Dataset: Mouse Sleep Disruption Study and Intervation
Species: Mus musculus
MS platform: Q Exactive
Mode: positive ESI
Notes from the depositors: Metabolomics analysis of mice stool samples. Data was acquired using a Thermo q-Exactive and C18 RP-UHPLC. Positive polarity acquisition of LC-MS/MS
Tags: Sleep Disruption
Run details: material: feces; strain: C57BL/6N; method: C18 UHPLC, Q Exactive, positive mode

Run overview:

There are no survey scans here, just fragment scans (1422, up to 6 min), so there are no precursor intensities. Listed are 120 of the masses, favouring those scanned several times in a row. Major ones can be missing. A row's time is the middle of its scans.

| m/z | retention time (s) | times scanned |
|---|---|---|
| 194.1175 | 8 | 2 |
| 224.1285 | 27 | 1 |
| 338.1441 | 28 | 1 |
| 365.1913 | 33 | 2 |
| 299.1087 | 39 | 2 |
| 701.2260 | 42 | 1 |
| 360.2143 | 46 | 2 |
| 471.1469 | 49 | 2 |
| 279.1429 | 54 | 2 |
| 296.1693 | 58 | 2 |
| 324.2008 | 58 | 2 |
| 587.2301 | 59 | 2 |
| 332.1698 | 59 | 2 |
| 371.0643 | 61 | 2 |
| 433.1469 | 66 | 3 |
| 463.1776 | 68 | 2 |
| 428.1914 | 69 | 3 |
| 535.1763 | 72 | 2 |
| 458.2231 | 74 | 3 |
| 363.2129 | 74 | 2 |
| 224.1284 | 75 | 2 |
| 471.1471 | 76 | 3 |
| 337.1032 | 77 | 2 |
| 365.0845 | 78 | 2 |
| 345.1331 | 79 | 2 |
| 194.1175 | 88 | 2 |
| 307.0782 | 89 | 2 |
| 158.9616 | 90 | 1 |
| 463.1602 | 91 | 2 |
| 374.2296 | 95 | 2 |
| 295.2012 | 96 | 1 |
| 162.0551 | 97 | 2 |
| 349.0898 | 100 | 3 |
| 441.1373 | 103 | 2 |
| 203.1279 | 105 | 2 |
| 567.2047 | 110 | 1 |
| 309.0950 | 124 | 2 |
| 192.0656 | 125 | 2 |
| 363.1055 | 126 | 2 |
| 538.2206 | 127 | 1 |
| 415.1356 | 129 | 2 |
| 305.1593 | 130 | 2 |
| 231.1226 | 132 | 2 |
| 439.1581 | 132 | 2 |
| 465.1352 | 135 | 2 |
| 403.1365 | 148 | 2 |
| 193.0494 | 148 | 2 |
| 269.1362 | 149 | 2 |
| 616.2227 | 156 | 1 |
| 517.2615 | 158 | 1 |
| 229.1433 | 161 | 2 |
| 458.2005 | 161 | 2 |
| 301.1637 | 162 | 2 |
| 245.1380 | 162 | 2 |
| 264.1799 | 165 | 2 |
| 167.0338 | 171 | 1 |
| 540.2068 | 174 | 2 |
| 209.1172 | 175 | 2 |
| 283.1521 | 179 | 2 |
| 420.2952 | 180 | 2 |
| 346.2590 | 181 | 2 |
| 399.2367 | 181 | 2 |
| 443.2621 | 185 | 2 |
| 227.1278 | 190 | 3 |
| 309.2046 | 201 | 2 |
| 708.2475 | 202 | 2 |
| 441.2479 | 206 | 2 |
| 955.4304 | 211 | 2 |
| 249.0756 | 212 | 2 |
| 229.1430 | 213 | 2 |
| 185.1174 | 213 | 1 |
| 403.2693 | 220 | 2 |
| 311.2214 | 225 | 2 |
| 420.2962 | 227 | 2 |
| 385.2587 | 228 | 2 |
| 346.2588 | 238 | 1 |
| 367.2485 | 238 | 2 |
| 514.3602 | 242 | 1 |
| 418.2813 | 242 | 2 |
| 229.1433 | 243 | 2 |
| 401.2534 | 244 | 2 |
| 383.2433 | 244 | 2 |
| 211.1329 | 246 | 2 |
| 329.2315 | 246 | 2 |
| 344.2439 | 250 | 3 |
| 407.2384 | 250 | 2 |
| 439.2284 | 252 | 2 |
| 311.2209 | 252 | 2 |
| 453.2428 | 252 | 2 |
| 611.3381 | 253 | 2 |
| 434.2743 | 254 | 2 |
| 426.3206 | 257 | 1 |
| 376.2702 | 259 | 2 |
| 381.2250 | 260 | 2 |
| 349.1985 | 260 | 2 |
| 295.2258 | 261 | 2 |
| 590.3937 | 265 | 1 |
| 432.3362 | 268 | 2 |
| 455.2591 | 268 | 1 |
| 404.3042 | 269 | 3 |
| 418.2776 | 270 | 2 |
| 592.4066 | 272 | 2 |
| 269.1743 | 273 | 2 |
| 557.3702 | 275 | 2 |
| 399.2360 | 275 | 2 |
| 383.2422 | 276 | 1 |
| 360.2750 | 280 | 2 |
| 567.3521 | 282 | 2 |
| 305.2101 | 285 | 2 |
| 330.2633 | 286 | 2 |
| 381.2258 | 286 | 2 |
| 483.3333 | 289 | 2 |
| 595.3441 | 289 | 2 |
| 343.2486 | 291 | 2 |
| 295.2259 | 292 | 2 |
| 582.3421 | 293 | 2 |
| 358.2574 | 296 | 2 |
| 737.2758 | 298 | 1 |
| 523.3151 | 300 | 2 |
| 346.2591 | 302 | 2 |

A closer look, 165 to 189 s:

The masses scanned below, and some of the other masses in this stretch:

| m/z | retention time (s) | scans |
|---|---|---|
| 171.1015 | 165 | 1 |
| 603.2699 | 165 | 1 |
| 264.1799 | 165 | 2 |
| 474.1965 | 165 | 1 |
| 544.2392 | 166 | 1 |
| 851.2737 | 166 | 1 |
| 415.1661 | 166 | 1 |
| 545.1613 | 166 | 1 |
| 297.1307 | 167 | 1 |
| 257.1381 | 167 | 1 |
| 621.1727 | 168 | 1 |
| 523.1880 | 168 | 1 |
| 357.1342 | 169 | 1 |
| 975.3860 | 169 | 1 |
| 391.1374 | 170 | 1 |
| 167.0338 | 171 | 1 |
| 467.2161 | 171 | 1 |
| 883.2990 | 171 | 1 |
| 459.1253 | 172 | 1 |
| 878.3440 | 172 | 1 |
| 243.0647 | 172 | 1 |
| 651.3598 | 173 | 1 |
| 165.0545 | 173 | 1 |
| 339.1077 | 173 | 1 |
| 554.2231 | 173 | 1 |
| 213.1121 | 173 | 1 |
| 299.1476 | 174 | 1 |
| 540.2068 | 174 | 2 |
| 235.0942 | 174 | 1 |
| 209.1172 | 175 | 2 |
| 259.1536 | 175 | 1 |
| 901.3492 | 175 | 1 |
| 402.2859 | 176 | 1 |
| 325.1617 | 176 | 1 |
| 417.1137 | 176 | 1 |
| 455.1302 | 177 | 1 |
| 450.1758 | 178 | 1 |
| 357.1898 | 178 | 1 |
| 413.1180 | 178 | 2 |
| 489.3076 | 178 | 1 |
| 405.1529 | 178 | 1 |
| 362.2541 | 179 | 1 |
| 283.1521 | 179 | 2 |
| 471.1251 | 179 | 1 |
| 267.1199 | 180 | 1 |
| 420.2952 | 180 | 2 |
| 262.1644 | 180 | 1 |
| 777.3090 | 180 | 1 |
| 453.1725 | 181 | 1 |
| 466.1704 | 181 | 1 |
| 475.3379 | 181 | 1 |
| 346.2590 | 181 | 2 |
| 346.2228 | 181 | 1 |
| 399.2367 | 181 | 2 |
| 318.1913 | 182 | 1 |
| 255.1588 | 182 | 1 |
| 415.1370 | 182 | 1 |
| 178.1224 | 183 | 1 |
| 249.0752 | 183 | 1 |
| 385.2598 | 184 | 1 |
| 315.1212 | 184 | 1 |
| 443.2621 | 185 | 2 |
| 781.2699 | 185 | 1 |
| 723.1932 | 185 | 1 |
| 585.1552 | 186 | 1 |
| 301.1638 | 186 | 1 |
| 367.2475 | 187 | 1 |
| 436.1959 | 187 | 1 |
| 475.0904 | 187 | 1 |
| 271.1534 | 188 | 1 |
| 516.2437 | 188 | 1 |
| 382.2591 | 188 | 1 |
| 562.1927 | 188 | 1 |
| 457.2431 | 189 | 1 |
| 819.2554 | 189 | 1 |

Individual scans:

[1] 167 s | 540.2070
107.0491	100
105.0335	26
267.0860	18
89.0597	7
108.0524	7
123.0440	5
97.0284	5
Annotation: C25H34NO12+; most likely C25H30O12 as [M+NH4]+. No structure assigned.
Assigned peaks:
- 267.0860 = C13H15O6+
- 123.0440 = C7H7O2+
- 107.0491 = C7H7O+
- 105.0335 = C7H5O+
- 97.0284 = C5H5O2+
- 89.0597 = C4H9O2+

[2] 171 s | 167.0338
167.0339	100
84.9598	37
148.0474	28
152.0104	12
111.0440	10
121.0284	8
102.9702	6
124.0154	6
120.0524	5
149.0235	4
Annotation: C8H7O4+; most likely C8H6O4 as [M+H]+. No structure assigned.

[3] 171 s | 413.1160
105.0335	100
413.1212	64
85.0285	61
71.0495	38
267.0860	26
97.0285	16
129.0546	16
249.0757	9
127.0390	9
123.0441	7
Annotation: Small ions: 85.0285 C4H5O2+, 71.0495 C4H7O+.

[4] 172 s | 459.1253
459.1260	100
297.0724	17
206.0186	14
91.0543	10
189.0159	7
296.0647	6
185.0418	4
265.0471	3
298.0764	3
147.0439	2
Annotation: C21H24NaO10+; most likely C21H24O10 as [M+Na]+. No structure assigned.
Assigned peaks:
- 459.1260 = precursor
- 297.0724 = C15H14NaO5+
- 296.0647 = C15H13NaO5+•
- 265.0471 = C14H10NaO4+
- 206.0186 = C8H7NaO5+•
- 189.0159 = C8H6NaO4+
- 185.0418 = C6H10NaO5+
- 147.0439 = C9H7O2+
- 91.0543 = C7H7+

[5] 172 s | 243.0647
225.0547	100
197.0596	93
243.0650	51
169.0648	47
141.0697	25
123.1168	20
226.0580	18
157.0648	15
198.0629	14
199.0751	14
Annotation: C14H11O4+; most likely C14H10O4 as [M+H]+. No structure assigned.
Assigned peaks:
- 243.0650 = precursor
- 225.0547 = C14H9O3+ (H2O lost)
- 199.0751 = C13H11O2+ (CO2 lost)
- 197.0596 = C13H9O2+ (CH2O2 lost)
- 169.0648 = C12H9O+ (C2H2O3 lost)
- 157.0648 = C11H9O+ (C3H2O3 lost)
- 141.0697 = C11H9+

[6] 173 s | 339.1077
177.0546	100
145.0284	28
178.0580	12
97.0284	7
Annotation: Tentatively HY-N2723, COc1cc(C=CC(=O)OCC2OC(O)C(O)C(O)C2O)ccc1O or a related isomer (C16H20O9, [M+H-H2O]+).
Ranked candidates for C16H20O9 [M+H-H2O]+:
- HY-N2723, COc1cc(C=CC(=O)OCC2OC(O)C(O)C(O)C2O)ccc1O 19%
- Feruloyl Hexoside, COc1cc(C=CC(=O)OC2OC(CO)C(O)C(O)C2O)ccc1O 14%
- not listed 67%
Assigned peaks:
- 177.0546 = C10H9O3+
- 145.0284 = C9H5O2+
- 97.0284 = C5H5O2+

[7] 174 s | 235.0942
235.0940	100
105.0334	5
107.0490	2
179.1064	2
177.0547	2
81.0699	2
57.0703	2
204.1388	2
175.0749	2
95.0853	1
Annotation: Tentative composition C11H16NaO4+.
Assigned peaks:
- 235.0940 = precursor
- 175.0749 = C11H11O2+
- 107.0490 = C7H7O+
- 105.0334 = C7H5O+
- 95.0853 = C7H11+
- 81.0699 = C6H9+
- 57.0703 = C4H9+

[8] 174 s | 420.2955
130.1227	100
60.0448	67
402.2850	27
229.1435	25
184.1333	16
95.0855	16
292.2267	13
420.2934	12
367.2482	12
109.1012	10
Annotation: Best formula C21H41NO7 as [M+H]+; not identified further.
Assigned peaks:
- 420.2934 = precursor
- 402.2850 = C21H40NO6+ (H2O lost)
- 367.2482 = C21H35O5+ (2 H2O + NH3 lost)
- 292.2267 = C18H30NO2+
- 229.1435 = C12H21O4+
- 184.1333 = C10H18NO2+
- 130.1227 = C7H16NO+
- 109.1012 = C8H13+
- 95.0855 = C7H11+
- 60.0448 = C2H6NO+

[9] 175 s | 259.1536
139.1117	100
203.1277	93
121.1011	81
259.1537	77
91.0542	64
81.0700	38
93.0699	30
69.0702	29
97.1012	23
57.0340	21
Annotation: Tentative composition C13H23O5+.
Ranked candidates for C13H22O5 [M+H]+:
- 10-(oxiran-2-ylmethoxy)-10-oxodecanoic acid, O=C(O)CCCCCCCCC(=O)OCC1CO1 25%
- not listed 75%
Assigned peaks:
- 259.1537 = precursor
- 203.1277 = C10H19O4+ (C3H4O lost)
- 139.1117 = C9H15O+
- 121.1011 = C9H13+
- 97.1012 = C7H13+
- 93.0699 = C7H9+
- 91.0542 = C7H7+
- 81.0700 = C6H9+
- 69.0702 = C5H9+
- 57.0340 = C3H5O+

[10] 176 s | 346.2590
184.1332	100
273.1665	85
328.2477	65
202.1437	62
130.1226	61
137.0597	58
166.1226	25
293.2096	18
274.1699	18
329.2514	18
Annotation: Tentative composition C18H36NO5+.
Assigned peaks:
- 328.2477 = C18H34NO4+ (H2O lost)
- 293.2096 = C18H29O3+ (2 H2O + NH3 lost)
- 202.1437 = C10H20NO3+
- 184.1332 = C10H18NO2+
- 166.1226 = C10H16NO+
- 137.0597 = C8H9O2+
- 130.1226 = C7H16NO+

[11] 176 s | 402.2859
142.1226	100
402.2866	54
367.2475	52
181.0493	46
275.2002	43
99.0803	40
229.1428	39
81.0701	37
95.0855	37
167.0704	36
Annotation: Appears at about the same time as scan 8, and the two masses fit one molecule, C21H41NO7, as [M+H]+ there and [M+H-H2O]+ here. So this ion is probably C21H40NO6+.
Assigned peaks:
- 402.2866 = precursor
- 367.2475 = C21H35O5+ (H2O + NH3 lost)
- 275.2002 = C18H27O2+
- 229.1428 = C12H21O4+
- 181.0493 = C9H9O4+
- 167.0704 = C9H11O3+
- 142.1226 = C8H16NO+
- 99.0803 = C6H11O+
- 95.0855 = C7H11+
- 81.0701 = C6H9+

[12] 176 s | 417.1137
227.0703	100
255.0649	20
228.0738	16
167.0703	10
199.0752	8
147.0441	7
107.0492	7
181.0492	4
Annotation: Tentative formulas, best first: C16H21N2O11+ 0.21.

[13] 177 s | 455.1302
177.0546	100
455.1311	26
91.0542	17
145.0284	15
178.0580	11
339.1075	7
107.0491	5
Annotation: Tentative composition C22H24NaO9+.
Assigned peaks:
- 455.1311 = precursor
- 339.1075 = C16H19O8+
- 177.0546 = C10H9O3+
- 145.0284 = C9H5O2+
- 107.0491 = C7H7O+
- 91.0542 = C7H7+

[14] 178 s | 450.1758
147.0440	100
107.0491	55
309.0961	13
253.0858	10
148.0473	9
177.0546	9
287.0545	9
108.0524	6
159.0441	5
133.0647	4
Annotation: Tentatively O=C(C=Cc1ccc(O)cc1)OC1C(Oc2ccccc2CO)OC(CO)C(O)C1O or a related isomer (C22H24O9, [M+NH4]+).
Assigned peaks:
- 309.0961 = C15H17O7+
- 287.0545 = C15H11O6+
- 253.0858 = C16H13O3+
- 177.0546 = C10H9O3+
- 159.0441 = C10H7O2+
- 147.0440 = C9H7O2+
- 133.0647 = C9H9O+
- 107.0491 = C7H7O+

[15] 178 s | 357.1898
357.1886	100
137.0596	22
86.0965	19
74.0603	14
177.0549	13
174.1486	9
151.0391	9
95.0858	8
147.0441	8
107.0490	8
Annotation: Small ions: 95.0858 C7H11+, 86.0965 C5H12N+, 74.0603 C3H8NO+. Possible markers: 86.0965 (leucine or isoleucine immonium).

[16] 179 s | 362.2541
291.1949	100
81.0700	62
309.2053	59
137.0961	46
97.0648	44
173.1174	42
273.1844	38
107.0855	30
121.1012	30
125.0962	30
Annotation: C18H36NO6+; most likely C18H32O6 as [M+NH4]+. No structure assigned.
Ranked candidates for C18H32O6 [M+NH4]+:
- delta14-10-PhytoF, CCC(O)C=CC1OC(C(O)CCCCCCCC(=O)O)CC1O 13%
- delta14-9-PhytoF, CCC(O)C=CC(O)C1CC(O)C(CCCCCCCC(=O)O)O1 9%
- delta10-13-PhytoF, CCC1OC(C(O)C=CC(O)CCCCCCCC(=O)O)CC1O 4%
- FA 18:2+4O, CCC(O)C1CC(O)C(C=CC(O)CCCCCCCC(=O)O)O1 4%
- not listed 70%
Assigned peaks:
- 309.2053 = C18H29O4+ (2 H2O + NH3 lost)
- 291.1949 = C18H27O3+
- 273.1844 = C18H25O2+
- 173.1174 = C9H17O3+
- 137.0961 = C9H13O+
- 125.0962 = C8H13O+
- 121.1012 = C9H13+
- 107.0855 = C8H11+
- 97.0648 = C6H9O+
- 81.0700 = C6H9+

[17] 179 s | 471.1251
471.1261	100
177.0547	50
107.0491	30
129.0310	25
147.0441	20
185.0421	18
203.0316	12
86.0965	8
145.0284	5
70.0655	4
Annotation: Small ions: 86.0965 C5H12N+, 70.0655 C4H8N+. Possible markers: 86.0965 (leucine or isoleucine immonium).

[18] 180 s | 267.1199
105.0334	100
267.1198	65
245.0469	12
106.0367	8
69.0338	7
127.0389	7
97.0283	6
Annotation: C12H20NaO5+; most likely C12H20O5 as [M+Na]+. No structure assigned. Another ion of the same compound would help confirm this.
Assigned peaks:
- 267.1198 = precursor
- 127.0389 = C6H7O3+
- 105.0334 = C7H5O+
- 97.0283 = C5H5O2+
- 69.0338 = C4H5O+

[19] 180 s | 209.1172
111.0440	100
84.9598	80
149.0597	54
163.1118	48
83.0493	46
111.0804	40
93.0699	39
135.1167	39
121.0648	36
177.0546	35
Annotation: The ion is C12H17O3+. May be an in-source fragment.
Assigned peaks:
- 163.1118 = C11H15O+ (CH2O2 lost)
- 149.0597 = C9H9O2+ (C3H8O lost)
- 135.1167 = C10H15+ (C2H2O3 lost)
- 121.0648 = C8H9O+ (C4H8O2 lost)
- 111.0804 = C7H11O+ (C5H6O2 lost)
- 111.0440 = C6H7O2+ (C6H10O lost)
- 93.0699 = C7H9+
- 83.0493 = C5H7O+

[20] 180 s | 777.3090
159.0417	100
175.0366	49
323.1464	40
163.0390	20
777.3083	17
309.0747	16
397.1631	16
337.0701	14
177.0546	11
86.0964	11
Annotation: Small ions: 86.0964 C5H12N+.

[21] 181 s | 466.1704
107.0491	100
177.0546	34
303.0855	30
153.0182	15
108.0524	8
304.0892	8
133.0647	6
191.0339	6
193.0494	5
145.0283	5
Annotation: Tentative: 2-(beta-D-Glucopyranosyloxy)benzyl (2E)-3-(3,4-dihydroxyphenyl)acrylate (C22H24O10, [M+NH4]+), O=C(C=Cc1ccc(O)c(O)c1)OCc1ccccc1OC1OC(CO)C(O)C(O)C1O, or a close isomer.
Assigned peaks:
- 193.0494 = C10H9O4+
- 177.0546 = C10H9O3+
- 133.0647 = C9H9O+
- 107.0491 = C7H7O+

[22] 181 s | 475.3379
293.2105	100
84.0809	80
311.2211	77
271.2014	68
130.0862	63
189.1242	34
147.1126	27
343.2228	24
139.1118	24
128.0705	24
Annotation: Tentative composition C24H47N2O7+.
Assigned peaks:
- 343.2228 = C17H31N2O5+
- 311.2211 = C18H31O4+
- 271.2014 = C14H27N2O3+
- 189.1242 = C8H17N2O3+
- 147.1126 = C6H15N2O2+
- 139.1118 = C9H15O+
- 130.0862 = C6H12NO2+
- 128.0705 = C6H10NO2+
- 84.0809 = C5H10N+

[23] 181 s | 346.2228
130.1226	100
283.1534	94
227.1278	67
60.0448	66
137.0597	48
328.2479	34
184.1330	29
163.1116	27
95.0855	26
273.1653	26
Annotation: Tentative composition C17H32NO6+. This spectrum alone may not be enough to confirm it.
Assigned peaks:
- 283.1534 = C15H23O5+
- 227.1278 = C12H19O4+
- 184.1330 = C10H18NO2+
- 163.1116 = C11H15O+
- 137.0597 = C8H9O2+
- 95.0855 = C7H11+

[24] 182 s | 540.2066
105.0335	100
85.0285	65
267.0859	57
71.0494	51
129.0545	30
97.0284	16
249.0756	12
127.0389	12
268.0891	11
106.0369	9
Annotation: C25H34NO12+; most likely C25H30O12 as [M+NH4]+. No structure assigned.
Assigned peaks:
- 267.0859 = C13H15O6+
- 249.0756 = C13H13O5+
- 129.0545 = C6H9O3+
- 127.0389 = C6H7O3+
- 105.0335 = C7H5O+
- 97.0284 = C5H5O2+
- 85.0285 = C4H5O2+
- 71.0494 = C4H7O+

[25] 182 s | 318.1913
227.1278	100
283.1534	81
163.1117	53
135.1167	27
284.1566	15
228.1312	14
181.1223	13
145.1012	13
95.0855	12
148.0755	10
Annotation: C15H28NO6+; most likely C15H24O6 as [M+NH4]+. No structure assigned.
Assigned peaks:
- 283.1534 = C15H23O5+ (H2O + NH3 lost)
- 227.1278 = C12H19O4+ (C3H9NO2 lost)
- 181.1223 = C11H17O2+
- 163.1117 = C11H15O+
- 145.1012 = C11H13+
- 135.1167 = C10H15+
- 95.0855 = C7H11+

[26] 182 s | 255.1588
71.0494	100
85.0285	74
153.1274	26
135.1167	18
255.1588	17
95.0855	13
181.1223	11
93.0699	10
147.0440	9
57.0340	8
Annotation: The ion is C14H23O4+.
Assigned peaks:
- 255.1588 = precursor
- 181.1223 = C11H17O2+ (C3H6O2 lost)
- 153.1274 = C10H17O+
- 135.1167 = C10H15+
- 95.0855 = C7H11+
- 93.0699 = C7H9+
- 85.0285 = C4H5O2+
- 71.0494 = C4H7O+
- 57.0340 = C3H5O+

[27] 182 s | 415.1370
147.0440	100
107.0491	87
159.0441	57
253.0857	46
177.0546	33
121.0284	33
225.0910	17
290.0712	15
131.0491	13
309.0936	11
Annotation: Elutes with scan 14, and together they fit one molecule, C22H24O9, as [M+NH4]+ there and [M+H-H2O]+ here. That would make the ion C22H23O8+.
Assigned peaks:
- 253.0857 = C16H13O3+
- 225.0910 = C15H13O2+
- 177.0546 = C10H9O3+
- 159.0441 = C10H7O2+
- 147.0440 = C9H7O2+
- 131.0491 = C9H7O+
- 121.0284 = C7H5O2+
- 107.0491 = C7H7O+

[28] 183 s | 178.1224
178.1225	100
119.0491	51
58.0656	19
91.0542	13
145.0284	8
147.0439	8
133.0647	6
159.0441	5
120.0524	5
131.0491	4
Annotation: The ion is C11H16NO+.
Ranked candidates for C11H16NO [M]+:
- (2-formylphenyl)methyl-trimethylazanium, C[N+](C)(C)Cc1ccccc1C=O 16%
- trimethyl(phenacyl)azanium, C[N+](C)(C)CC(=O)c1ccccc1 9%
- (3-formylphenyl)methyl-trimethylazanium, C[N+](C)(C)Cc1cccc(C=O)c1 6%
- not listed 69%
Assigned peaks:
- 178.1225 = precursor
- 133.0647 = C9H9O+ (C2H7N lost)
- 119.0491 = C8H7O+ (C3H9N lost)
- 91.0542 = C7H7+ (C4H9NO lost)
- 58.0656 = C3H8N+

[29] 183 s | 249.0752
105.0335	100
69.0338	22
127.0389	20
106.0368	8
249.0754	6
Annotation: The ion is C13H13O5+.
Ranked candidates:
- O=C(OC1C2OCC(O2)C2OC21)c1ccccc1 as [M+H]+ 17%
- O=C(OC1COC2C(=O)COC12)c1ccccc1 as [M+H]+ 14%
- O=C(OC1C(O)C2COC(O2)C1O)c1ccccc1 as [M+H-H2O]+ 5%
- O=C(OC1C2COC(O2)C2OC12)c1ccccc1 as [M+H]+ (in silico) 3%
- not listed 61%
Assigned peaks:
- 249.0754 = precursor
- 127.0389 = C6H7O3+
- 105.0335 = C7H5O+
- 69.0338 = C4H5O+

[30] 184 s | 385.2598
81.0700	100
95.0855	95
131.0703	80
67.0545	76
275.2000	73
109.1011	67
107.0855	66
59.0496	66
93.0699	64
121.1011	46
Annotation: Small ions: 121.1011 C9H13+, 109.1011 C8H13+, 107.0855 C8H11+, 95.0855 C7H11+, 93.0699 C7H9+, 81.0700 C6H9+, 67.0545 C5H7+, 59.0496 C3H7O+.

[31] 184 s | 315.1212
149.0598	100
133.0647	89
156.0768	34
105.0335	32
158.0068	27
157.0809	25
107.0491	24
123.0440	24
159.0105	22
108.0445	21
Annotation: C18H19O5+; most likely C18H18O5 as [M+H]+. No structure assigned.
Assigned peaks:
- 149.0598 = C9H9O2+
- 133.0647 = C9H9O+
- 123.0440 = C7H7O2+
- 107.0491 = C7H7O+
- 105.0335 = C7H5O+

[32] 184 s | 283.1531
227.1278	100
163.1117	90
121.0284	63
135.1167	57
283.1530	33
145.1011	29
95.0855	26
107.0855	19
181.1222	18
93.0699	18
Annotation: Elutes with scan 25, and together they fit one molecule, C15H24O6, as [M+NH4]+ there and [M+H-H2O]+ here. So this ion is probably C15H23O5+.
Assigned peaks:
- 283.1530 = precursor
- 227.1278 = C12H19O4+ (C3H4O lost)
- 181.1222 = C11H17O2+
- 163.1117 = C11H15O+
- 145.1011 = C11H13+
- 135.1167 = C10H15+
- 121.0284 = C7H5O2+
- 107.0855 = C8H11+
- 95.0855 = C7H11+
- 93.0699 = C7H9+

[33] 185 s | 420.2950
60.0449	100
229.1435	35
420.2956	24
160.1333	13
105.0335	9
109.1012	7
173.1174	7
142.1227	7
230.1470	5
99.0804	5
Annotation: Tentative formulas, best first: C21H42NO7+ 0.89. If right, neutral C21H41NO7, [M+H]+. Under C21H42NO7+: fragments: 229.1435 C12H21O4+, 173.1174 C9H17O3+, 160.1333 C8H18NO2+, 142.1227 C8H16NO+, 109.1012 C8H13+, 105.0335 C7H5O+, 99.0804 C6H11O+, 60.0449 C2H6NO+.

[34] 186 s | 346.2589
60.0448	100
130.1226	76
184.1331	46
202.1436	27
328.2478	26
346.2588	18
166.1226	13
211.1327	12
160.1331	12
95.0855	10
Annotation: Tentative composition C18H36NO5+. A better scan would help confirm this.
Assigned peaks:
- 346.2588 = precursor
- 328.2478 = C18H34NO4+ (H2O lost)
- 202.1436 = C10H20NO3+
- 184.1331 = C10H18NO2+
- 166.1226 = C10H16NO+
- 160.1331 = C8H18NO2+
- 130.1226 = C7H16NO+
- 95.0855 = C7H11+
- 60.0448 = C2H6NO+

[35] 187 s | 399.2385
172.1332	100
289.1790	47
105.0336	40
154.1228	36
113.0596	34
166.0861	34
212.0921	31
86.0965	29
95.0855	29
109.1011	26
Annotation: Small ions: 109.1011 C8H13+, 95.0855 C7H11+, 86.0965 C5H12N+. Possible markers: 86.0965 (leucine or isoleucine immonium). Tentative formulas, best first: C22H31N4O3+ 0.28.

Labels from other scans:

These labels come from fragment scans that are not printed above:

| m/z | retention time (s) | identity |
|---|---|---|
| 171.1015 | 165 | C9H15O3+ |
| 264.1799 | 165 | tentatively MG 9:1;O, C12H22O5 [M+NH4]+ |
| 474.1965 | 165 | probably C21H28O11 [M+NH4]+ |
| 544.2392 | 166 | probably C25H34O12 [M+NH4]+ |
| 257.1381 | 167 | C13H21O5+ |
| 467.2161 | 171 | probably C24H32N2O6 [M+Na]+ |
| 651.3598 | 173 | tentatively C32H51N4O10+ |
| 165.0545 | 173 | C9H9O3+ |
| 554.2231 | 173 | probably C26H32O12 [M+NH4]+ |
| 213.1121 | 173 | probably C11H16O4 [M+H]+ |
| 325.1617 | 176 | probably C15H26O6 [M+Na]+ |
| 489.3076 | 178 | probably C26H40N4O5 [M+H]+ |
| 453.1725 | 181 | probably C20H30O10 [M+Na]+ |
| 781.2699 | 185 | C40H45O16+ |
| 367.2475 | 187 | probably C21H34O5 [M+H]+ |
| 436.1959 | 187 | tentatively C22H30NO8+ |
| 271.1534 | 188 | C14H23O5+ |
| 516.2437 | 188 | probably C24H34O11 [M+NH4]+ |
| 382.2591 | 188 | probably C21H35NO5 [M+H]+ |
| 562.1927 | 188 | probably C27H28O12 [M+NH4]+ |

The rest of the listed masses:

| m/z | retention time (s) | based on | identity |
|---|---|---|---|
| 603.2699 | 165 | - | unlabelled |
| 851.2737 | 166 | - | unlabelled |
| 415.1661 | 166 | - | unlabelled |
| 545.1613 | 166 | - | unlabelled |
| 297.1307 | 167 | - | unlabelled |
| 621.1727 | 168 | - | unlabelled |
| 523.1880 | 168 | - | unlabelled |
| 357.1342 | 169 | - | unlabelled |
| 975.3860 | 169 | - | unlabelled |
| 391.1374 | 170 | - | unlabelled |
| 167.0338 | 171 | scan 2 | probably C8H6O4 [M+H]+ |
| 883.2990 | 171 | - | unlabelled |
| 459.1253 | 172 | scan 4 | probably C21H24O10 [M+Na]+ |
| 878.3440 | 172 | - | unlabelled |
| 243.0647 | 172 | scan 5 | probably C14H10O4 [M+H]+ |
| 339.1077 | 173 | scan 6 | tentatively HY-N2723 or an isomer, C16H20O9 [M+H-H2O]+ |
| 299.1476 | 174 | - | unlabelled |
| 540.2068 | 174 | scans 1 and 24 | probably C25H30O12 [M+NH4]+ |
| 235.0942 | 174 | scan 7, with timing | probably [M+Na]+ of the molecule that gives 213.1121 (C11H16O4) |
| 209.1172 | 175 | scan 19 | C12H17O3+ |
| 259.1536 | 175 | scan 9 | tentatively C13H23O5+ |
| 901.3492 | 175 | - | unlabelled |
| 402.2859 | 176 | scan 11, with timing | probably [M+H-H2O]+ of the molecule that gives 420.2952 (C21H41NO7) |
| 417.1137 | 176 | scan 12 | unlabelled |
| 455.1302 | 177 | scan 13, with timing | probably [M+Na]+ of the molecule that gives 450.1758 (C22H24O9) |
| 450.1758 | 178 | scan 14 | tentatively O=C(C=Cc1ccc(O)cc1)OC1C(Oc2ccccc2CO)OC(CO)C(O)C1O or an isomer, C22H24O9 [M+NH4]+ |
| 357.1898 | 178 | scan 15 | unlabelled |
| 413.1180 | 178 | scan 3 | unlabelled |
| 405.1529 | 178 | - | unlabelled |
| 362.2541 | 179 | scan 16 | probably C18H32O6 [M+NH4]+ |
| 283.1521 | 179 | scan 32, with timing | probably [M+H-H2O]+ of the molecule that gives 318.1913 (C15H24O6) |
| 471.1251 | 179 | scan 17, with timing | probably [M+Na]+ of the molecule that gives 466.1704 (C22H24O10) |
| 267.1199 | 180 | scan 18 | probably C12H20O5 [M+Na]+ |
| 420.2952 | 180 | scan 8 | probably C21H41NO7 [M+H]+ |
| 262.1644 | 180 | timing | probably [M+NH4]+ of the molecule that gives 267.1199 (C12H20O5) |
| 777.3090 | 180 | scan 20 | unlabelled |
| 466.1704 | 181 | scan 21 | tentatively 2-(beta-D-Glucopyranosyloxy)benzyl (2E)-3-(3,4-dihydroxyphenyl)acrylate or an isomer, C22H24O10 [M+NH4]+ |
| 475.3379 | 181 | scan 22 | tentatively C24H47N2O7+ |
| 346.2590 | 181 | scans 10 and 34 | tentatively C18H36NO5+ |
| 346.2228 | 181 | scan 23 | tentatively C17H32NO6+ |
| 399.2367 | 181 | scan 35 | unlabelled |
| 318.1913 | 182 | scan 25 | probably C15H24O6 [M+NH4]+ |
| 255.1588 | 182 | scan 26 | C14H23O4+ |
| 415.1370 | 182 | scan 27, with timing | probably [M+H-H2O]+ of the molecule that gives 450.1758 (C22H24O9) |
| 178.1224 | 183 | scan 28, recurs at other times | C11H16NO+ (perhaps background, or a peak's tail) |
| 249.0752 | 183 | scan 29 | C13H13O5+ |
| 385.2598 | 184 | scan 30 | unlabelled |
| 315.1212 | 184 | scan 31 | probably C18H18O5 [M+H]+ |
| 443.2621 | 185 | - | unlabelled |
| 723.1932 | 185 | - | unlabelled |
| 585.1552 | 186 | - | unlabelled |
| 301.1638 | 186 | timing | probably [M+H]+ of the molecule that gives 318.1913 (C15H24O6) |
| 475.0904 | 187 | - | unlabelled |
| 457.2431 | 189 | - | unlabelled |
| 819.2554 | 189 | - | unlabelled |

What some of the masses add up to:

- At 173 s, 2 masses probably come from one molecule, C11H16O4: 213.1121 [M+H]+ and 235.0942 [M+Na]+.
- At 178 s, 3 masses probably come from one molecule, tentatively O=C(C=Cc1ccc(O)cc1)OC1C(Oc2ccccc2CO)OC(CO)C(O)C1O or an isomer (C22H24O9): 450.1758 [M+NH4]+, 455.1302 [M+Na]+ and 415.1370 [M+H-H2O]+.
- At 180 s, 2 masses probably come from one molecule, C12H20O5: 267.1199 [M+Na]+ and 262.1644 [M+NH4]+.
- At 180 s, 2 masses probably come from one molecule, C21H41NO7: 420.2952 [M+H]+ and 402.2859 [M+H-H2O]+.
- At 181 s, 2 masses probably come from one molecule, tentatively 2-(beta-D-Glucopyranosyloxy)benzyl (2E)-3-(3,4-dihydroxyphenyl)acrylate or an isomer (C22H24O10): 466.1704 [M+NH4]+ and 471.1251 [M+Na]+.
- At 182 s, 3 masses probably come from one molecule, C15H24O6: 318.1913 [M+NH4]+, 301.1638 [M+H]+ and 283.1521 [M+H-H2O]+.